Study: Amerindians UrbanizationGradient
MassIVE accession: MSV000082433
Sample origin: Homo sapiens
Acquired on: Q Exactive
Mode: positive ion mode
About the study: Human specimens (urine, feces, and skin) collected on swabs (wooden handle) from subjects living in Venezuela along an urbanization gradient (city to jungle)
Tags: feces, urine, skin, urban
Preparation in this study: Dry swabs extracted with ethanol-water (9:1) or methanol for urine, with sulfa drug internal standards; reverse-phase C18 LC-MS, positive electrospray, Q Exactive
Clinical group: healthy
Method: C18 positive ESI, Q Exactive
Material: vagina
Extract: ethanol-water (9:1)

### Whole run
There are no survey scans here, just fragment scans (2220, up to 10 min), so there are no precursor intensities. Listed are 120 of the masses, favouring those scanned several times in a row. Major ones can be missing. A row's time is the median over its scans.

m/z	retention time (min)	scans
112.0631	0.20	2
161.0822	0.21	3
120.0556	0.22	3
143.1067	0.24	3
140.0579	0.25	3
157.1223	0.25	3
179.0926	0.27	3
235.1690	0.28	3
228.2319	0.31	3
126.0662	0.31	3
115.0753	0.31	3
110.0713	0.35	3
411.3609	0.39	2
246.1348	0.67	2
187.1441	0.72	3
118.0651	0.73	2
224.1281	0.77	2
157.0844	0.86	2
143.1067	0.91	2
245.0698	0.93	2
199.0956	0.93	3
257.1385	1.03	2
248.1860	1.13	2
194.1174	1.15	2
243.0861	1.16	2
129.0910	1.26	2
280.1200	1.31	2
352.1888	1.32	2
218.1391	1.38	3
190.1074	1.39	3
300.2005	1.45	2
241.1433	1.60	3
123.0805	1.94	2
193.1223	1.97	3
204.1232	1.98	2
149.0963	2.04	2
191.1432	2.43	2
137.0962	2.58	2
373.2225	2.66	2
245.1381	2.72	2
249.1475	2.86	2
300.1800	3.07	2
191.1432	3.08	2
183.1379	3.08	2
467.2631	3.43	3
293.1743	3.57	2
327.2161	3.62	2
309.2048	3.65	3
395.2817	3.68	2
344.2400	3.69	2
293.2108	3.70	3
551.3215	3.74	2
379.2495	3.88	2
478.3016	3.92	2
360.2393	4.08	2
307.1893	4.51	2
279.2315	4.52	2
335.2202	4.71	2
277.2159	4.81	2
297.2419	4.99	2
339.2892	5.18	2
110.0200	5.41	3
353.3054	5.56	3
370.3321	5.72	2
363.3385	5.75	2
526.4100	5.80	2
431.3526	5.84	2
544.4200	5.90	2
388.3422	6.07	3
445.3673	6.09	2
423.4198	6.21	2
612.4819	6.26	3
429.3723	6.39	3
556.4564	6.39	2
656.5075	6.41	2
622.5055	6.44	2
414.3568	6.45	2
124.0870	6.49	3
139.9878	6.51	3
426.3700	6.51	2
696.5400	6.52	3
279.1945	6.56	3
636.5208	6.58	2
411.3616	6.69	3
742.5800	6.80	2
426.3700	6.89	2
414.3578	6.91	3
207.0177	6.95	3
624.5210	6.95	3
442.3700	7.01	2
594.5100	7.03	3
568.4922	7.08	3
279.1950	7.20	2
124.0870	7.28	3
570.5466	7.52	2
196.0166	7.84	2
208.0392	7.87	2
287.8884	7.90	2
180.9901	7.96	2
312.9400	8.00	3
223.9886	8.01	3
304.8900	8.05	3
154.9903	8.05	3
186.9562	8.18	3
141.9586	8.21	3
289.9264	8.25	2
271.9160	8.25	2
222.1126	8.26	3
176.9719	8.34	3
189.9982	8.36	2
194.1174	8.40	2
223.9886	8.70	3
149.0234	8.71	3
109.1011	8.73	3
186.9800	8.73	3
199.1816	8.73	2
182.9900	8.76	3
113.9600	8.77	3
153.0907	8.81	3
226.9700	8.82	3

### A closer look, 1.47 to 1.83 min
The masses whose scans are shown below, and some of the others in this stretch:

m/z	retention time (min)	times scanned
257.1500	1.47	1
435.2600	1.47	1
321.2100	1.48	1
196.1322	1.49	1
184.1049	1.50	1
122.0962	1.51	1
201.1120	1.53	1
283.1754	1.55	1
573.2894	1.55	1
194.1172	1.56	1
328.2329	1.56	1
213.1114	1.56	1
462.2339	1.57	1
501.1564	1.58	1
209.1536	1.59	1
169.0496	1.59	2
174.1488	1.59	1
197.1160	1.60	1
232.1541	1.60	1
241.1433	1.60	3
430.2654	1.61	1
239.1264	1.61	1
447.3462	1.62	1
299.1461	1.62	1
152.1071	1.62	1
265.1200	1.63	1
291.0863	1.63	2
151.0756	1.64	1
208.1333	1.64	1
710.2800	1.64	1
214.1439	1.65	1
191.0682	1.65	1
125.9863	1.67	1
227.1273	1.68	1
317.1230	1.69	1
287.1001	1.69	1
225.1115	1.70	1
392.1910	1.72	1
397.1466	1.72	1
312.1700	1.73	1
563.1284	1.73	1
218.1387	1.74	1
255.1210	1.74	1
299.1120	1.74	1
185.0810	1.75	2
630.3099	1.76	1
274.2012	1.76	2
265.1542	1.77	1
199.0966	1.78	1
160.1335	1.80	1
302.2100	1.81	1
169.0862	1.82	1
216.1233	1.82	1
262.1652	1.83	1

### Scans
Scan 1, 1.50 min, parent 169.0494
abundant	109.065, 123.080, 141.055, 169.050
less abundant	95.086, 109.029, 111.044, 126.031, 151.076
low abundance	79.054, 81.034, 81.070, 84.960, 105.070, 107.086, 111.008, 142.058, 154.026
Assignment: Likely formula C8H8O4 ([M+H]+, ion C8H9O4+).
Peak formulas, by exact mass:
- 79.054 C6H7+ (C2H2O4 lost)
- 81.034 C5H5O+ (C3H4O3 lost)
- 81.070 C6H9+ (C2O4 lost)
- 109.029 C6H5O2+ (C2H4O2 lost)
- 111.008 C5H3O3+ (C3H6O lost)
- 111.044 C6H7O2+ (C2H2O2 lost)
- 126.031 C6H6O3+•
- 141.055 C7H9O3+ (CO lost)
- 169.050 C8H9O4+ precursor
Ranked candidates for C8H8O4 [M+H]+:
- 2,6-Dimethoxyquinone, COC1=CC(=O)C=C(OC)C1=O 0.18
- 2,5-Dimethoxy-1,4-benzoquinone, COC1=CC(=O)C(OC)=CC1=O 0.14
- 4,5-dimethoxycyclohexa-3,5-diene-1,2-dione, COC1=CC(=O)C(=O)C=C1OC 0.05
- 3,5-dimethoxycyclohexa-3,5-diene-1,2-dione, COC1=CC(=O)C(=O)C(OC)=C1 0.04
- none of these 0.59

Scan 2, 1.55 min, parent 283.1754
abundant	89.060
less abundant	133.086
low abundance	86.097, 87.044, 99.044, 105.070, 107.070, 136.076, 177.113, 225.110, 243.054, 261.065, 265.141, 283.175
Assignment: Formula C12H26O7, ion [M+H]+. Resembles Hexaethylene glycol (OCCOCCOCCOCCOCCOCCO) but not peak for peak; possibly an isomer. Compound class: Organooxygen compounds.
Peak formulas, by exact mass:
- 87.044 C4H7O2+
- 89.060 C4H9O2+
- 177.113 C8H17O4+
- 283.175 C12H27O7+ precursor

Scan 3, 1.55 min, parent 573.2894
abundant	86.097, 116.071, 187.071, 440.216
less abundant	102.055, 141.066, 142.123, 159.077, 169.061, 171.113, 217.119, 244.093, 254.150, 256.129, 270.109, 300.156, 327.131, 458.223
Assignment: Fragments with one fitting formula: 169.061 C7H9N2O3+, 159.077 C6H11N2O3+, 142.123 C8H16NO+, 141.066 C6H9N2O2+, 116.071 C5H10NO2+, 102.055 C4H8NO2+, 86.097 C5H12N+. Often a marker: 86.097 (leucine or isoleucine immonium); isomers are possible. No confident formula. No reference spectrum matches.

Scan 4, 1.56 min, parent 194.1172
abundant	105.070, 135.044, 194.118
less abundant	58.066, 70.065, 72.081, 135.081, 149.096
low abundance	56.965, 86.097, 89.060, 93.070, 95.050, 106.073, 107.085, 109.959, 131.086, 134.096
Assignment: The ion is C11H16NO2+.
Peak formulas, by exact mass:
- 93.070 C7H9+
- 95.050 C6H7O+ (C5H9NO lost)
- 105.070 C8H9+ (C3H7NO2 lost)
- 107.085 C8H11+ (C3H5NO2 lost)
- 131.086 C10H11+ (CH5NO2 lost)
- 135.044 C8H7O2+ (C3H9N lost)
- 135.081 C9H11O+ (C2H5NO lost)
- 149.096 C10H13O+ (CH3NO lost)
- 194.118 C11H16NO2+ precursor

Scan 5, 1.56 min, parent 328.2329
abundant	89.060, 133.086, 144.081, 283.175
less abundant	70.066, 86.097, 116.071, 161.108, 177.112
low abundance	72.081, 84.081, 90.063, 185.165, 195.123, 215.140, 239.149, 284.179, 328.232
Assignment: Ion formula probably C14H34NO7+.
Peak formulas, by exact mass:
- 89.060 C4H9O2+
- 177.112 C8H17O4+
- 195.123 C8H19O5+
- 239.149 C10H23O6+ (C4H11NO lost)
- 283.175 C12H27O7+ (C2H7N lost)
- 328.232 C14H34NO7+ precursor

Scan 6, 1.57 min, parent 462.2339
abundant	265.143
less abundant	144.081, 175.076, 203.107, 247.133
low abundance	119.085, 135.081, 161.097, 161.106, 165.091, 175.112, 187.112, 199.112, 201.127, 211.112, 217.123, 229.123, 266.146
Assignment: The ion is C21H36NO10+. Class: Prenol lipids.
Peak formulas, by exact mass:
- 119.085 C9H11+
- 135.081 C9H11O+
- 161.097 C11H13O+
- 165.091 C10H13O2+
- 175.076 C11H11O2+
- 175.112 C12H15O+
- 187.112 C13H15O+
- 199.112 C14H15O+
- 201.127 C14H17O+
- 203.107 C13H15O2+
- 211.112 C15H15O+
- 217.123 C14H17O2+
- 229.123 C15H17O2+
- 247.133 C15H19O3+
- 265.143 C15H21O4+

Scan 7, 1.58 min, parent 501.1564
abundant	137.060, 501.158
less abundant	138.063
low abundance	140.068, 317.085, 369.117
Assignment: [M+Na]+ of C20H30O13; a weak lead is Kelampayoside A, COc1cc(OC2OC(COC3OCC(O)(CO)C3O)C(O)C(O)C2O)cc(OC)c1OC or something close to it.
Peak formulas, by exact mass:
- 137.060 C8H9O2+
- 501.158 C20H30NaO13+ precursor
Ranked candidates for C20H30O13 [M+Na]+:
- Kelampayoside A, COc1cc(OC2OC(COC3OCC(O)(CO)C3O)C(O)C(O)C2O)cc(OC)c1OC 0.10
- COc1cc(OC2OC(COC3OCC(O)C(O)C3O)C(O)C(O)C2O)cc(OC)c1OC 0.05
- none of these 0.85

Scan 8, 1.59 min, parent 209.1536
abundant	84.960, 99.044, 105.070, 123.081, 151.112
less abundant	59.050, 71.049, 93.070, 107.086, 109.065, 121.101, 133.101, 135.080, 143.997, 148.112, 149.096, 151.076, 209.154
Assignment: The ion is best explained as C13H21O2+.
Peak formulas, by exact mass:
- 59.050 C3H7O+
- 71.049 C4H7O+
- 93.070 C7H9+
- 99.044 C5H7O2+
- 105.070 C8H9+
- 107.086 C8H11+
- 109.065 C7H9O+
- 135.080 C9H11O+ (C4H10O lost)
- 149.096 C10H13O+ (C3H8O lost)
- 151.076 C9H11O2+ (C4H10 lost)
- 151.112 C10H15O+ (C3H6O lost)
- 209.154 C13H21O2+ precursor

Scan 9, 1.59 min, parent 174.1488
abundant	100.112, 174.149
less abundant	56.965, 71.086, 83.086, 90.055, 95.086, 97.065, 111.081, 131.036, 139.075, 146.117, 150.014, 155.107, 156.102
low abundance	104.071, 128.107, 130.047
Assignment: Likely formula C9H19NO2 ([M+H]+, ion C9H20NO2+).
Peak formulas, by exact mass:
- 71.086 C5H11+
- 83.086 C6H11+ (C3H9NO2 lost)
- 90.055 C3H8NO2+ (C6H12 lost)
- 95.086 C7H11+
- 97.065 C6H9O+
- 100.112 C6H14N+ (C3H6O2 lost)
- 104.071 C4H10NO2+ (C5H10 lost)
- 111.081 C7H11O+
- 128.107 C7H14NO+ (C2H6O lost)
- 146.117 C7H16NO2+ (C2H4 lost)
- 174.149 C9H20NO2+ precursor

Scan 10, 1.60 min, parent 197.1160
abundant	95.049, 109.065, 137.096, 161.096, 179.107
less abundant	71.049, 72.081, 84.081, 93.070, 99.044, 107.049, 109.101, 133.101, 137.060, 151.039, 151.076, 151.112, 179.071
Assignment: Precursor loses H2O to 179.107, C2H4O2 to 137.096. Fragments with one fitting formula: 151.112 C10H15O+, 137.096 C9H13O+, 109.101 C8H13+, 109.065 C7H9O+, 107.049 C7H7O+, 99.044 C5H7O2+, 95.049 C6H7O+, 93.070 C7H9+, 72.081 C4H10N+, 71.049 C4H7O+. No confident formula. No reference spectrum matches.

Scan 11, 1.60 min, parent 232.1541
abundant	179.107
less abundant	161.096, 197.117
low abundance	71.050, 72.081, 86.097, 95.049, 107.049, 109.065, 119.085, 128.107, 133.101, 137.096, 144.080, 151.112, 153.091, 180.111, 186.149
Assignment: The ion is C11H22NO4+.
Peak formulas, by exact mass:
- 71.050 C4H7O+
- 95.049 C6H7O+
- 107.049 C7H7O+
- 109.065 C7H9O+
- 151.112 C10H15O+
- 153.091 C9H13O2+
- 161.096 C11H13O+
- 179.107 C11H15O2+ (2 H2O + NH3 lost)
- 186.149 C10H20NO2+ (CH2O2 lost)
- 197.117 C11H17O3+ (H2O + NH3 lost)

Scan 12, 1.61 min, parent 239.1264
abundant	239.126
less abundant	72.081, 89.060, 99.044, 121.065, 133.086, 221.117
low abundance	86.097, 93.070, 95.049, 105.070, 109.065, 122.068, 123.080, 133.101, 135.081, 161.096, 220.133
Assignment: Precursor loses H2O to 221.117. Fragments with one fitting formula: 135.081 C9H11O+, 121.065 C8H9O+, 109.065 C7H9O+, 105.070 C8H9+, 99.044 C5H7O2+, 95.049 C6H7O+, 93.070 C7H9+, 89.060 C4H9O2+, 86.097 C5H12N+, 72.081 C4H10N+. Often a marker: 89.060 (polyethylene glycol unit), 86.097 (leucine or isoleucine immonium); isomers are possible. No confident formula. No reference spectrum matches.

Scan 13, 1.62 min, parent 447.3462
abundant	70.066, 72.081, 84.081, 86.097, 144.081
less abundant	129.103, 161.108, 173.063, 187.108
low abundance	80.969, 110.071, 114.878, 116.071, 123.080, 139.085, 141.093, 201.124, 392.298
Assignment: Fragments with one fitting formula: 161.108 C10H13N2+, 144.081 C10H10N+, 129.103 C6H13N2O+, 116.071 C5H10NO2+, 110.071 C5H8N3+, 86.097 C5H12N+, 84.081 C5H10N+, 72.081 C4H10N+, 70.066 C4H8N+. Often a marker: 86.097 (leucine or isoleucine immonium), 84.081 (lysine or pipecolate immonium), 70.066 (proline immonium); isomers are possible. No confident formula. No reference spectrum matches.

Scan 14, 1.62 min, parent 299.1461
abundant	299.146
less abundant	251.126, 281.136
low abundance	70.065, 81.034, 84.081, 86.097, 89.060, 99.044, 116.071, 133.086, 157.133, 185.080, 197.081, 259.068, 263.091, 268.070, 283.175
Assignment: Precursor loses H2O to 281.136. Fragments with one fitting formula: 116.071 C5H10NO2+, 89.060 C4H9O2+, 86.097 C5H12N+, 84.081 C5H10N+, 81.034 C5H5O+, 70.065 C4H8N+. Often a marker: 89.060 (polyethylene glycol unit), 86.097 (leucine or isoleucine immonium), 84.081 (lysine or pipecolate immonium); isomers are possible. No confident formula. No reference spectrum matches.

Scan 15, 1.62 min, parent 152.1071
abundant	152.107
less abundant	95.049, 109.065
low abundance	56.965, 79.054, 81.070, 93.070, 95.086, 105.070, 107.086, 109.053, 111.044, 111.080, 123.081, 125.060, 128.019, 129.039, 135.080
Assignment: Likely formula C9H13NO ([M+H]+, ion C9H14NO+).
Peak formulas, by exact mass:
- 79.054 C6H7+ (C3H7NO lost)
- 81.070 C6H9+ (C3H5NO lost)
- 93.070 C7H9+ (C2H5NO lost)
- 95.049 C6H7O+ (C3H7N lost)
- 95.086 C7H11+ (C2H3NO lost)
- 105.070 C8H9+ (CH5NO lost)
- 107.086 C8H11+ (CH3NO lost)
- 109.053 C6H7NO+•
- 109.065 C7H9O+ (C2H5N lost)
- 111.080 C7H11O+ (C2H3N lost)
- 135.080 C9H11O+ (NH3 lost)
- 152.107 C9H14NO+ precursor

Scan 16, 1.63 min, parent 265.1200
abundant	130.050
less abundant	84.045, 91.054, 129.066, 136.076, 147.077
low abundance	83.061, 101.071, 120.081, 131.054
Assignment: Phenylacetylglutamine, NC(=O)CCC(NC(=O)Cc1ccccc1)C(=O)O; C13H16N2O4, [M+H]+. No standard was run. Class: Carboxylic acids and derivatives.
Peak formulas, by exact mass:
- 83.061 C4H7N2+
- 84.045 C4H6NO+
- 91.054 C7H7+ benzyl/tropylium
- 129.066 C5H9N2O2+
- 130.050 C5H8NO3+ from *C(CCC(N)=O)C(=O)O
- 136.076 C8H10NO+ from *NC(=O)Cc1ccccc1
- 147.077 C5H11N2O3+ from *NC(CCC(N)=O)C(=O)O
Ranked candidates for C13H16N2O4 [M+H]+:
- Phenylacetylglutamine, NC(=O)CCC(NC(=O)Cc1ccccc1)C(=O)O 0.96
- none of these 0.04

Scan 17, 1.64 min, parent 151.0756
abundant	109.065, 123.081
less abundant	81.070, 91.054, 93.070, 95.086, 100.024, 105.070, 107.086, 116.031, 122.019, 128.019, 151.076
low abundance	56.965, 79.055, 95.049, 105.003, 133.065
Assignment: The ion is C9H11O2+. Possibly formed in the source.
Peak formulas, by exact mass:
- 79.055 C6H7+ (C3H4O2 lost)
- 81.070 C6H9+ (C3H2O2 lost)
- 91.054 C7H7+ (C2H4O2 lost)
- 93.070 C7H9+ (C2H2O2 lost)
- 95.049 C6H7O+ (C3H4O lost)
- 95.086 C7H11+ (C2O2 lost)
- 105.070 C8H9+ (CH2O2 lost)
- 107.086 C8H11+ (CO2 lost)
- 109.065 C7H9O+ (C2H2O lost)
- 133.065 C9H9O+ (H2O lost)
- 151.076 C9H11O2+ precursor

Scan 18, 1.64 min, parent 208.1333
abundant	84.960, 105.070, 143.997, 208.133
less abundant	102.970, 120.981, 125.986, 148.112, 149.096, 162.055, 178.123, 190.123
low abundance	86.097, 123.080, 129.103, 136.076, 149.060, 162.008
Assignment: Ion formula probably C12H18NO2+.

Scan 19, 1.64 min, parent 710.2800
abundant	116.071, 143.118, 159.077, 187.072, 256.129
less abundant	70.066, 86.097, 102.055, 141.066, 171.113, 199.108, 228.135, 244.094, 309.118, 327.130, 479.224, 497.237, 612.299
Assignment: Fragments with one fitting formula: 159.077 C6H11N2O3+, 143.118 C7H15N2O+, 141.066 C6H9N2O2+, 116.071 C5H10NO2+, 102.055 C4H8NO2+, 86.097 C5H12N+, 70.066 C4H8N+. Often a marker: 86.097 (leucine or isoleucine immonium), 70.066 (proline immonium); isomers are possible. No confident formula. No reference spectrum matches.

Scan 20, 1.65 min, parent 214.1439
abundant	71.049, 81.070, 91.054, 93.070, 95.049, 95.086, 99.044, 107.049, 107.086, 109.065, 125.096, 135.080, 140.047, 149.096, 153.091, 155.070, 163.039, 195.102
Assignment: The ion is C11H20NO3+.
Peak formulas, by exact mass:
- 71.049 C4H7O+
- 81.070 C6H9+
- 91.054 C7H7+
- 93.070 C7H9+
- 95.049 C6H7O+
- 95.086 C7H11+
- 99.044 C5H7O2+
- 107.049 C7H7O+
- 107.086 C8H11+
- 109.065 C7H9O+
- 135.080 C9H11O+
- 140.047 C7H8O3+•
- 149.096 C10H13O+
- 153.091 C9H13O2+ (C2H7NO lost)
- 155.070 C8H11O3+ (C3H9N lost)

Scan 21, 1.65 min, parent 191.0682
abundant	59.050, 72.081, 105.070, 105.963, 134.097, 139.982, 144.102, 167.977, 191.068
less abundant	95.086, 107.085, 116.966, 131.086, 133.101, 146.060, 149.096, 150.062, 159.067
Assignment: Ion formula probably C9H12NaO3+. This scan alone may not settle the call. Some main peaks are unassigned, so the spectrum may be mixed.

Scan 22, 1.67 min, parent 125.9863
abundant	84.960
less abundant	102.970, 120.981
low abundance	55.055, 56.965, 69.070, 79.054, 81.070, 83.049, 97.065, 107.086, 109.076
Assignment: Likely calcium adduct ion: CaC3H4NO2+.

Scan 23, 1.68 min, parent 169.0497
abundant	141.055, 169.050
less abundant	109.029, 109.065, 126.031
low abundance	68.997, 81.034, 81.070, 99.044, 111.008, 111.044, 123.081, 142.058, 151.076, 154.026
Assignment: Likely formula C8H8O4 ([M+H]+, ion C8H9O4+).
Peak formulas, by exact mass:
- 81.034 C5H5O+ (C3H4O3 lost)
- 81.070 C6H9+ (C2O4 lost)
- 109.029 C6H5O2+ (C2H4O2 lost)
- 111.008 C5H3O3+ (C3H6O lost)
- 111.044 C6H7O2+ (C2H2O2 lost)
- 126.031 C6H6O3+•
- 141.055 C7H9O3+ (CO lost)
- 169.050 C8H9O4+ precursor

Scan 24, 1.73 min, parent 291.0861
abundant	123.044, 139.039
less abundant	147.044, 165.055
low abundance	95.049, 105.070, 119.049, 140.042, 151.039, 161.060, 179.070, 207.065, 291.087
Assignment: [M+H]+ of epicatechin (C15H14O6); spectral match. Oc1cc(O)c2c(c1)OC(c1ccc(O)c(O)c1)C(O)C2 The isomer 3`,4,4`,5,7-Pentahydroxyflavan (Oc1cc(O)c2c(c1)OC(c1ccc(O)c(O)c1)CC2O) fits about as well.
Peak formulas, by exact mass:
- 95.049 C6H7O+
- 119.049 C8H7O+
- 123.044 C7H7O2+
- 139.039 C7H7O3+
- 147.044 C9H7O2+
- 151.039 C8H7O3+
- 161.060 C10H9O2+
- 165.055 C9H9O3+
- 179.070 C10H11O3+
- 207.065 C11H11O4+ (C4H4O2 lost)
- 291.087 C15H15O6+ precursor

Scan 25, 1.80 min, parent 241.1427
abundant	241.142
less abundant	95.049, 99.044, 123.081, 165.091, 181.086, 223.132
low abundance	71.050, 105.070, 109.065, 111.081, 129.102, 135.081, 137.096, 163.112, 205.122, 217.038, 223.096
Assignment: Precursor loses H2O to 223.132, 2 H2O to 205.122. Fragments with one fitting formula: 163.112 C11H15O+, 137.096 C9H13O+, 135.081 C9H11O+, 111.081 C7H11O+, 109.065 C7H9O+, 105.070 C8H9+, 99.044 C5H7O2+, 95.049 C6H7O+, 71.050 C4H7O+. No confident formula. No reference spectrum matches.

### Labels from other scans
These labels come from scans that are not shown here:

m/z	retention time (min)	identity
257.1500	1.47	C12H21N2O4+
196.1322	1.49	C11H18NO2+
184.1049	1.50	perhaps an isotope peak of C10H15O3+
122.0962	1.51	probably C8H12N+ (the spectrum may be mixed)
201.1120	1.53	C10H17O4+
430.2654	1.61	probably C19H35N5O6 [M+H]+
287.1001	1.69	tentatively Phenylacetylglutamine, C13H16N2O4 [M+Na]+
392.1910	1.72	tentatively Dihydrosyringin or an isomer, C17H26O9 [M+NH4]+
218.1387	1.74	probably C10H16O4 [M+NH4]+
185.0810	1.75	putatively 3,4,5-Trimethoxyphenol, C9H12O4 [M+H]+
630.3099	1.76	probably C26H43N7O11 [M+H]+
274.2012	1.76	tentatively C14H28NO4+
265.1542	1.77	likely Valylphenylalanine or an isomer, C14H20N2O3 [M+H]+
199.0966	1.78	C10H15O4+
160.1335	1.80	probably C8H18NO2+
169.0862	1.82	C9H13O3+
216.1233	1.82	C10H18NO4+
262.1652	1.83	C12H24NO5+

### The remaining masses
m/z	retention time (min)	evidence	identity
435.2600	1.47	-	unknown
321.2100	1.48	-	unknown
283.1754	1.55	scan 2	tentatively Hexaethylene glycol or an isomer, C12H26O7 [M+H]+, usually a lab contaminant
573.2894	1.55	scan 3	unknown
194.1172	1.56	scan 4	C11H16NO2+
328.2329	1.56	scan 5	tentatively C14H34NO7+
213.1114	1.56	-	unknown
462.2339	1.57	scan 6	C21H36NO10+
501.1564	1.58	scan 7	tentatively Kelampayoside A or an isomer, C20H30O13 [M+Na]+
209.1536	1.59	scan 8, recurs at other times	C13H21O2+ (perhaps background, or a peak's tail)
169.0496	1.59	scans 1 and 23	probably C8H8O4 [M+H]+
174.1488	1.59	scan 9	probably C9H19NO2 [M+H]+
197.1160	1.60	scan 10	unknown
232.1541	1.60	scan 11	C11H22NO4+
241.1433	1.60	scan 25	unknown
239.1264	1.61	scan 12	unknown
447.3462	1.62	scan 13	unknown
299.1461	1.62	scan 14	unknown
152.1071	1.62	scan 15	probably C9H13NO [M+H]+
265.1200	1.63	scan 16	Phenylacetylglutamine, C13H16N2O4 [M+H]+
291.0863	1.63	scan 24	putatively epicatechin or an isomer, C15H14O6 [M+H]+
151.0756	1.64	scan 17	C9H11O2+
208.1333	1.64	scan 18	tentatively C12H18NO2+
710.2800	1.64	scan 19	unknown
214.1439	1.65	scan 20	C11H20NO3+
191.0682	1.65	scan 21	tentatively C9H12NaO3+ (the spectrum may be mixed)
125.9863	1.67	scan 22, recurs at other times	probably a calcium adduct ion (perhaps background, or a peak's tail)
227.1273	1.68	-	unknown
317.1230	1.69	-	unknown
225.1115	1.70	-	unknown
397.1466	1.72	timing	probably [M+Na]+ of the molecule that gives 392.1910 (tentatively Dihydrosyringin or an isomer)
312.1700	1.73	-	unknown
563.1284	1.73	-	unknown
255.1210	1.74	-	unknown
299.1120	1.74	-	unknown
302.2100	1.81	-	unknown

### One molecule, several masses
- At 1.72 min, 2 masses probably come from one molecule, tentatively Dihydrosyringin or an isomer (C17H26O9): 392.1910 [M+NH4]+ and 397.1466 [M+Na]+.